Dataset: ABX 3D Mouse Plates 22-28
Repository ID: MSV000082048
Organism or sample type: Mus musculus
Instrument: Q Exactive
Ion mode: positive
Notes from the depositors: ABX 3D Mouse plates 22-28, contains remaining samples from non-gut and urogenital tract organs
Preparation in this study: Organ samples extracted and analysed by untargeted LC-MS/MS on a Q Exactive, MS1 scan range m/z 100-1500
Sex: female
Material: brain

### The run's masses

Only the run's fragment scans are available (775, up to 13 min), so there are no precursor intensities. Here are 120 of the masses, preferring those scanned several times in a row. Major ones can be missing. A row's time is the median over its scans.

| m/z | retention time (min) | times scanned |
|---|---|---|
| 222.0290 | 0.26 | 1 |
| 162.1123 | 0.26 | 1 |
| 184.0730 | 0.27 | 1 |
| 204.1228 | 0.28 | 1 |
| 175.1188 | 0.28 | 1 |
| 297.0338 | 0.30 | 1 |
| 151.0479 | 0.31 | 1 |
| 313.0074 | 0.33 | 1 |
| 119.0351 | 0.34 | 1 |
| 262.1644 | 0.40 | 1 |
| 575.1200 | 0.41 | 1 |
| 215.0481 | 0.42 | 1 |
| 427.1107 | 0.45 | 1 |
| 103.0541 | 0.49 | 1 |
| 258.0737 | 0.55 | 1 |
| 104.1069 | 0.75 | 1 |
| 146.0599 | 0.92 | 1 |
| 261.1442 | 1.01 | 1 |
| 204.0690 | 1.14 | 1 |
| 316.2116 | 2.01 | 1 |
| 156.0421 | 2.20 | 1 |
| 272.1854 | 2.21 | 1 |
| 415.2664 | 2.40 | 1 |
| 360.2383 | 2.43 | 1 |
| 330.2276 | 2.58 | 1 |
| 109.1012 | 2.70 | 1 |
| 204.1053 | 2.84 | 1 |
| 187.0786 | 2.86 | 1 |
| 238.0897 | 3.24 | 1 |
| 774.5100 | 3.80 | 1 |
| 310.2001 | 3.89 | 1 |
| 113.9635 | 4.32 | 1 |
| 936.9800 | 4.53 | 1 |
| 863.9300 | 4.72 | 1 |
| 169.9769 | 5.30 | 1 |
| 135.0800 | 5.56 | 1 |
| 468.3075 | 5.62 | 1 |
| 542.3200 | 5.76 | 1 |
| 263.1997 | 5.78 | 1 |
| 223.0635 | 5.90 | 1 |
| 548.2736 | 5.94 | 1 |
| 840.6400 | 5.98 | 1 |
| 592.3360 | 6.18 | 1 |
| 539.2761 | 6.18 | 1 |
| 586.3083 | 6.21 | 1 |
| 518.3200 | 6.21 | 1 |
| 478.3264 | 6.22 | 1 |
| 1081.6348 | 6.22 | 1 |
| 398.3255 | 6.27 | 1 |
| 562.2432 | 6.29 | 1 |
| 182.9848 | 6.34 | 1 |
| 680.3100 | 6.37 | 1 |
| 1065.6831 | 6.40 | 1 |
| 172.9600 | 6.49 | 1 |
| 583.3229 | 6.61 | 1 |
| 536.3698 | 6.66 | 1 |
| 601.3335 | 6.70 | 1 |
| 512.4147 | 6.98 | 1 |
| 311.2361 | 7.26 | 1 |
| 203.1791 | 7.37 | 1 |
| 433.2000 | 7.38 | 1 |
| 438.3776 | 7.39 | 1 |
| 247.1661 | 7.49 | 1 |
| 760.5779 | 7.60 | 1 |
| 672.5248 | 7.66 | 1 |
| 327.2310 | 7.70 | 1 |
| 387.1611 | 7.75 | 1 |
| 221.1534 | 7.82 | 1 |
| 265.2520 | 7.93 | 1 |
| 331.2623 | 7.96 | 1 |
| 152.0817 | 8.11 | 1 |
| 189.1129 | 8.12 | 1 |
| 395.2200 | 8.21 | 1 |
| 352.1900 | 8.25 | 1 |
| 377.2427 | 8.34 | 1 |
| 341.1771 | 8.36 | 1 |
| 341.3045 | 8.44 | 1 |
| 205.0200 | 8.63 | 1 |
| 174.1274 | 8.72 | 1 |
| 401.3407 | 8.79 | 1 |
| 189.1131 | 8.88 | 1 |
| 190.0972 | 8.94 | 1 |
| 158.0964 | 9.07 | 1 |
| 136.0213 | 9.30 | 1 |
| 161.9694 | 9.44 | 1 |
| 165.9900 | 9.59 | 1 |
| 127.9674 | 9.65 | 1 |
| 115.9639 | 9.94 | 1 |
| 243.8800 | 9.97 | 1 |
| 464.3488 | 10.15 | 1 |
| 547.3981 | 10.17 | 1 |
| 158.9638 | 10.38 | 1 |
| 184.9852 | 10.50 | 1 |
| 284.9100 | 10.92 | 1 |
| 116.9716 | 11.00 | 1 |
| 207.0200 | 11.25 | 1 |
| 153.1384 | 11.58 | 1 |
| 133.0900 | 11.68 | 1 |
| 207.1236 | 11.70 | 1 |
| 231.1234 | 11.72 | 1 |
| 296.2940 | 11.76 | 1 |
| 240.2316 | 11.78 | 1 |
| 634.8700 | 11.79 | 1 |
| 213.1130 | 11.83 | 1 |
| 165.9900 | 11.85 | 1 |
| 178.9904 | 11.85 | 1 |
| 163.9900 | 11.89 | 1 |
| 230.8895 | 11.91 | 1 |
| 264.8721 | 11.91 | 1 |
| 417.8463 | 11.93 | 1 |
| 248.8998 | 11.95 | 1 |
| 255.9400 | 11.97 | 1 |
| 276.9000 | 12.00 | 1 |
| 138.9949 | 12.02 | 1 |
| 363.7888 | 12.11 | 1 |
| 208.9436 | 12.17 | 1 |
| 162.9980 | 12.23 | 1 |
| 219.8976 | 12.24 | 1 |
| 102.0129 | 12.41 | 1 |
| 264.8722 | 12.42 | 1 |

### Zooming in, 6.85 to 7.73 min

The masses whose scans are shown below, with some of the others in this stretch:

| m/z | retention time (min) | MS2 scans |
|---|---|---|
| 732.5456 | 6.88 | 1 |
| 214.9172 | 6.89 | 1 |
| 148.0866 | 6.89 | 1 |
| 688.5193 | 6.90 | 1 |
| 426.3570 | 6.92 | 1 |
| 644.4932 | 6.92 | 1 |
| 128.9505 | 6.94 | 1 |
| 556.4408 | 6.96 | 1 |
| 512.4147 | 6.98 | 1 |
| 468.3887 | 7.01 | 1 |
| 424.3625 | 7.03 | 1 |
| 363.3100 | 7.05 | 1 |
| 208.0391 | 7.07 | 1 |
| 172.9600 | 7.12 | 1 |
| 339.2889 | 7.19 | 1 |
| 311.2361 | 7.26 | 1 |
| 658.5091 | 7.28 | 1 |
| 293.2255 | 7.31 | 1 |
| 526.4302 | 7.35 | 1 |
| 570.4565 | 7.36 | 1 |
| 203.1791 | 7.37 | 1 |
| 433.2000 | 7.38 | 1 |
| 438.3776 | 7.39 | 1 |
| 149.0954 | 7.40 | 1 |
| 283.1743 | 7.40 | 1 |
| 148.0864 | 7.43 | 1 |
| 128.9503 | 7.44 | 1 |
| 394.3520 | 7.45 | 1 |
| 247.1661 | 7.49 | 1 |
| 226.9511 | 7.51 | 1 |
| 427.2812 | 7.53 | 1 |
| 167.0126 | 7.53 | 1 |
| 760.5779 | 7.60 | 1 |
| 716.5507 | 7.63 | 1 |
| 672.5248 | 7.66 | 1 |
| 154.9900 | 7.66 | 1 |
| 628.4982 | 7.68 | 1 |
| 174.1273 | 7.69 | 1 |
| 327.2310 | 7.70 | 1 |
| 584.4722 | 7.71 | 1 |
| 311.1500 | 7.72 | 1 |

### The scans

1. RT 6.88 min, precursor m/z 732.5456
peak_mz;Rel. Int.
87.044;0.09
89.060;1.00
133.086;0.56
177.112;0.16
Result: [M+NH4]+ of C36H74O13; a weak lead is CCCCCCCCCCCCOCCOCCOCCOCCOCCOCCOCCOCCOCCOCCOCCOCCO or something close to it. Confidence 0.52. Class: Organooxygen compounds.
Peak assignments:
- 87.044: C4H7O2+
- 89.060: C4H9O2+
- 133.086: C6H13O3+
- 177.112: C8H17O4+

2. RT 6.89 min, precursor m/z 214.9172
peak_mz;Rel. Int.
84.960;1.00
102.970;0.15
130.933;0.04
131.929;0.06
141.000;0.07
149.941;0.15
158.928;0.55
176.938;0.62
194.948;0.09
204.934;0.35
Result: Reads as inorganic or metal-containing ion. Confidence 0.80.

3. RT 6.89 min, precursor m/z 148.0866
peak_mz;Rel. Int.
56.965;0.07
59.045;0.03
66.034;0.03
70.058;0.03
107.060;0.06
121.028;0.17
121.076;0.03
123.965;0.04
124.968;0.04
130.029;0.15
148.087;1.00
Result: Best ion formula, uncertain: C8H10N3+.

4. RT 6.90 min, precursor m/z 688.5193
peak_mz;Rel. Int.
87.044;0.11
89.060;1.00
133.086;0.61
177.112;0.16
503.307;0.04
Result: Likely formula C34H70O12 ([M+NH4]+, ion C34H74NO12+). Confidence 0.88. Class: Organooxygen compounds.
Possible structures for C34H70O12 [M+NH4]+ (probability):
- 0.36 CCCCCCCCCCCCOCCOCCOCCOCCOCCOCCOCCOCCOCCOCCOCCO
- 0.04 CCCCCCCCCCC(C)OCCOCCOCCOCCOCCOCCOCCOCCOCCOCCOCCO (in silico)
- 0.60 something else
Peak assignments:
- 87.044: C4H7O2+
- 89.060: C4H9O2+
- 133.086: C6H13O3+
- 177.112: C8H17O4+
- 503.307: C22H47O12+

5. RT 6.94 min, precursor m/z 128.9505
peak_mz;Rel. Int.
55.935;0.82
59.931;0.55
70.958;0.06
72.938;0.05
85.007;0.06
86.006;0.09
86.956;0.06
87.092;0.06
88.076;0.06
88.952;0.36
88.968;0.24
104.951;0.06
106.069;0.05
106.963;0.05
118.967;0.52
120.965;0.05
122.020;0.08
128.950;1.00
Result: Reads as inorganic or metal-containing ion. Confidence 0.80.

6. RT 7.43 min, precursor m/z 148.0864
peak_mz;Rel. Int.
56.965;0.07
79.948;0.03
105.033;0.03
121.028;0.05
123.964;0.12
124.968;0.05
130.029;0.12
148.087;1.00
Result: Best ion formula, uncertain: C8H10N3+.

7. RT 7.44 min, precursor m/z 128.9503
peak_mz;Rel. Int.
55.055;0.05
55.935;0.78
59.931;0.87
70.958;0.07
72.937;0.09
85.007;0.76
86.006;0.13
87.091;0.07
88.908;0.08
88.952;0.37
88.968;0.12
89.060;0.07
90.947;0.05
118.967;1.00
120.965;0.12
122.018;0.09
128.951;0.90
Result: Reads as inorganic or metal-containing ion. Confidence 0.80.

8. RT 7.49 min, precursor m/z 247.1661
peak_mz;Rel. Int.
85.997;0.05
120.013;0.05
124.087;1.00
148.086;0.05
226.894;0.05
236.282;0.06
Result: Best ion formula, uncertain: C12H19N6+. Confidence 0.72.
Peak assignments:
- 124.087: C6H10N3+
- 148.086: C8H10N3+ (loss of C4H9N3)

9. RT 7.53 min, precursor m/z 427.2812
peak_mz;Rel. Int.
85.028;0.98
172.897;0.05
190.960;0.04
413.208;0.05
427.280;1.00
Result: Best ion formula, uncertain: C25H40NaO4+. This scan alone may not settle the call. Confidence 0.75.
Peak assignments:
- 85.028: C4H5O2+
- 427.280: C25H40NaO4+ (precursor)

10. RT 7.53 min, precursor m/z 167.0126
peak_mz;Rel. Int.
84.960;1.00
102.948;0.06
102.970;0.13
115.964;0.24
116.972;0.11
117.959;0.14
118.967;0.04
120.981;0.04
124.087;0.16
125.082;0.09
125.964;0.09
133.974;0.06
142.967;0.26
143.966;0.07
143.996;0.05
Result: Reads as inorganic or metal-containing ion. Confidence 0.80.

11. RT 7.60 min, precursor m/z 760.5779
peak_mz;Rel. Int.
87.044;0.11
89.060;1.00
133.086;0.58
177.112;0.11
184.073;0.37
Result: Low-mass fragments fit 133.086 C6H13O3+, 89.060 C4H9O2+, 87.044 C4H7O2+. No formula scored well. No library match.

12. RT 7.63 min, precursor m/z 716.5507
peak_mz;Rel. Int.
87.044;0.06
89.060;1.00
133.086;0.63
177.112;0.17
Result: Likely formula C36H74O12 ([M+NH4]+, ion C36H78NO12+). Confidence 0.76. Class: Organooxygen compounds.
Possible structures for C36H74O12 [M+NH4]+ (probability):
- 0.46 CCCCCCCCCCCCCCOCCOCCOCCOCCOCCOCCOCCOCCOCCOCCOCCO
- 0.54 something else
Peak assignments:
- 87.044: C4H7O2+
- 89.060: C4H9O2+
- 133.086: C6H13O3+
- 177.112: C8H17O4+

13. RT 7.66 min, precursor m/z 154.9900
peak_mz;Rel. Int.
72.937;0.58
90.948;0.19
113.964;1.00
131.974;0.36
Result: Reads as inorganic or metal-containing ion. Confidence 0.80.

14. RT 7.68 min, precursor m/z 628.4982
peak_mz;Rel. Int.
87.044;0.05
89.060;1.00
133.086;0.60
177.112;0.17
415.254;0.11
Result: [M+NH4]+ of C32H66O10; a weak lead is CCCCCCCCCCCCCCOCCOCCOCCOCCOCCOCCOCCOCCOCCO or something close to it. Confidence 0.66. Class: Organooxygen compounds.
Peak assignments:
- 87.044: C4H7O2+
- 89.060: C4H9O2+
- 133.086: C6H13O3+
- 177.112: C8H17O4+
- 415.254: C18H39O10+

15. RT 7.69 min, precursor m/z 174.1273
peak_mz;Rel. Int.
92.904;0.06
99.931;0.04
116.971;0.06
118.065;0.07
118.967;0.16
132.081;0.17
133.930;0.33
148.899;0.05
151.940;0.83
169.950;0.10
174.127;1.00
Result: The ion is C12H16N+. This scan alone may not settle the call.

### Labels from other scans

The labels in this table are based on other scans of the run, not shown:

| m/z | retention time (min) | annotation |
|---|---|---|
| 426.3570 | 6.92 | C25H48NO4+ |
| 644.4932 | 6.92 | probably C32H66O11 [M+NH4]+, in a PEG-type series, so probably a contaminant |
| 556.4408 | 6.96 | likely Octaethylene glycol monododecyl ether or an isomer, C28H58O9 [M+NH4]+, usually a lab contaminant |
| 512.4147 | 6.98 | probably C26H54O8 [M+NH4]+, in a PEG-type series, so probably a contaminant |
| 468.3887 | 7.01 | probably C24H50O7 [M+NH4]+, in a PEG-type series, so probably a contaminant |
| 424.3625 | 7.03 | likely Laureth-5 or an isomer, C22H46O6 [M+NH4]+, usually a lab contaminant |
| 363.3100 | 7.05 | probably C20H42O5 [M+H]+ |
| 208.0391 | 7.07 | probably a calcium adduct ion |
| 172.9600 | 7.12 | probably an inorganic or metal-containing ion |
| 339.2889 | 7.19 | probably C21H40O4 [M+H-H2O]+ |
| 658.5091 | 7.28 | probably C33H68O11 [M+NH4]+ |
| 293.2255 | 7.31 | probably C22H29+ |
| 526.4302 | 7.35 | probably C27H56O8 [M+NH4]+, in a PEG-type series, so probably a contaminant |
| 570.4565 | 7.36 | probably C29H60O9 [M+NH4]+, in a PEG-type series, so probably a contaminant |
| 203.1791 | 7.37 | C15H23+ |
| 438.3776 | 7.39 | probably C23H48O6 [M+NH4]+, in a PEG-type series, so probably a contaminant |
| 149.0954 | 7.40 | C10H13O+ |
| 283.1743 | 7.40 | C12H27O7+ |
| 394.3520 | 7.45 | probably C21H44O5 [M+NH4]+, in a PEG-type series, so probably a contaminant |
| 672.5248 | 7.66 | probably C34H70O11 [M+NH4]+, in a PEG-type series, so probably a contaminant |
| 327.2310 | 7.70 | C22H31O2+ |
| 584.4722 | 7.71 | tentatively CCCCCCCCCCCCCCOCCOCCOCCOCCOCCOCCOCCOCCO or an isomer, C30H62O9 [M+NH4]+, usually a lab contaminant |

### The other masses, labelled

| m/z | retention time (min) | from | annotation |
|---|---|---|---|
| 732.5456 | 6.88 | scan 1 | tentatively CCCCCCCCCCCCOCCOCCOCCOCCOCCOCCOCCOCCOCCOCCOCCOCCO or an isomer, C36H74O13 [M+NH4]+, usually a lab contaminant |
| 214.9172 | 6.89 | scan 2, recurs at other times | probably an inorganic or metal-containing ion (perhaps background, or a peak's tail) |
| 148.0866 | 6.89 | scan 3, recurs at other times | tentatively C8H10N3+ (perhaps background, or a peak's tail) |
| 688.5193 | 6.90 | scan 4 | probably C34H70O12 [M+NH4]+, in a PEG-type series, so probably a contaminant |
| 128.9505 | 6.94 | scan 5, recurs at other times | probably an inorganic or metal-containing ion (perhaps background, or a peak's tail) |
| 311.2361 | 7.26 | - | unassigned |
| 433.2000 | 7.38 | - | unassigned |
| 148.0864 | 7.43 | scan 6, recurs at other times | tentatively C8H10N3+ (perhaps background, or a peak's tail) |
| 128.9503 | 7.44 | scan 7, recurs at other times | probably an inorganic or metal-containing ion (perhaps background, or a peak's tail) |
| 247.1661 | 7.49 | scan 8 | tentatively C12H19N6+ |
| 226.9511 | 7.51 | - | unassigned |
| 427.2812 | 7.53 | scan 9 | tentatively C25H40NaO4+ |
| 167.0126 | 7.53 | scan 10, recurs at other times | probably an inorganic or metal-containing ion (perhaps background, or a peak's tail) |
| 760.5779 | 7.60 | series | likely an ethoxylated polymer, in a series 44.026 Da apart in neutral mass |
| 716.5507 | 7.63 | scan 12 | probably C36H74O12 [M+NH4]+, in a PEG-type series, so probably a contaminant |
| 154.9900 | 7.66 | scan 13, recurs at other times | probably an inorganic or metal-containing ion (perhaps background, or a peak's tail) |
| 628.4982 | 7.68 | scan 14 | tentatively CCCCCCCCCCCCCCOCCOCCOCCOCCOCCOCCOCCOCCOCCO or an isomer, C32H66O10 [M+NH4]+, usually a lab contaminant |
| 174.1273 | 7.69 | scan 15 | probably C12H16N+ |
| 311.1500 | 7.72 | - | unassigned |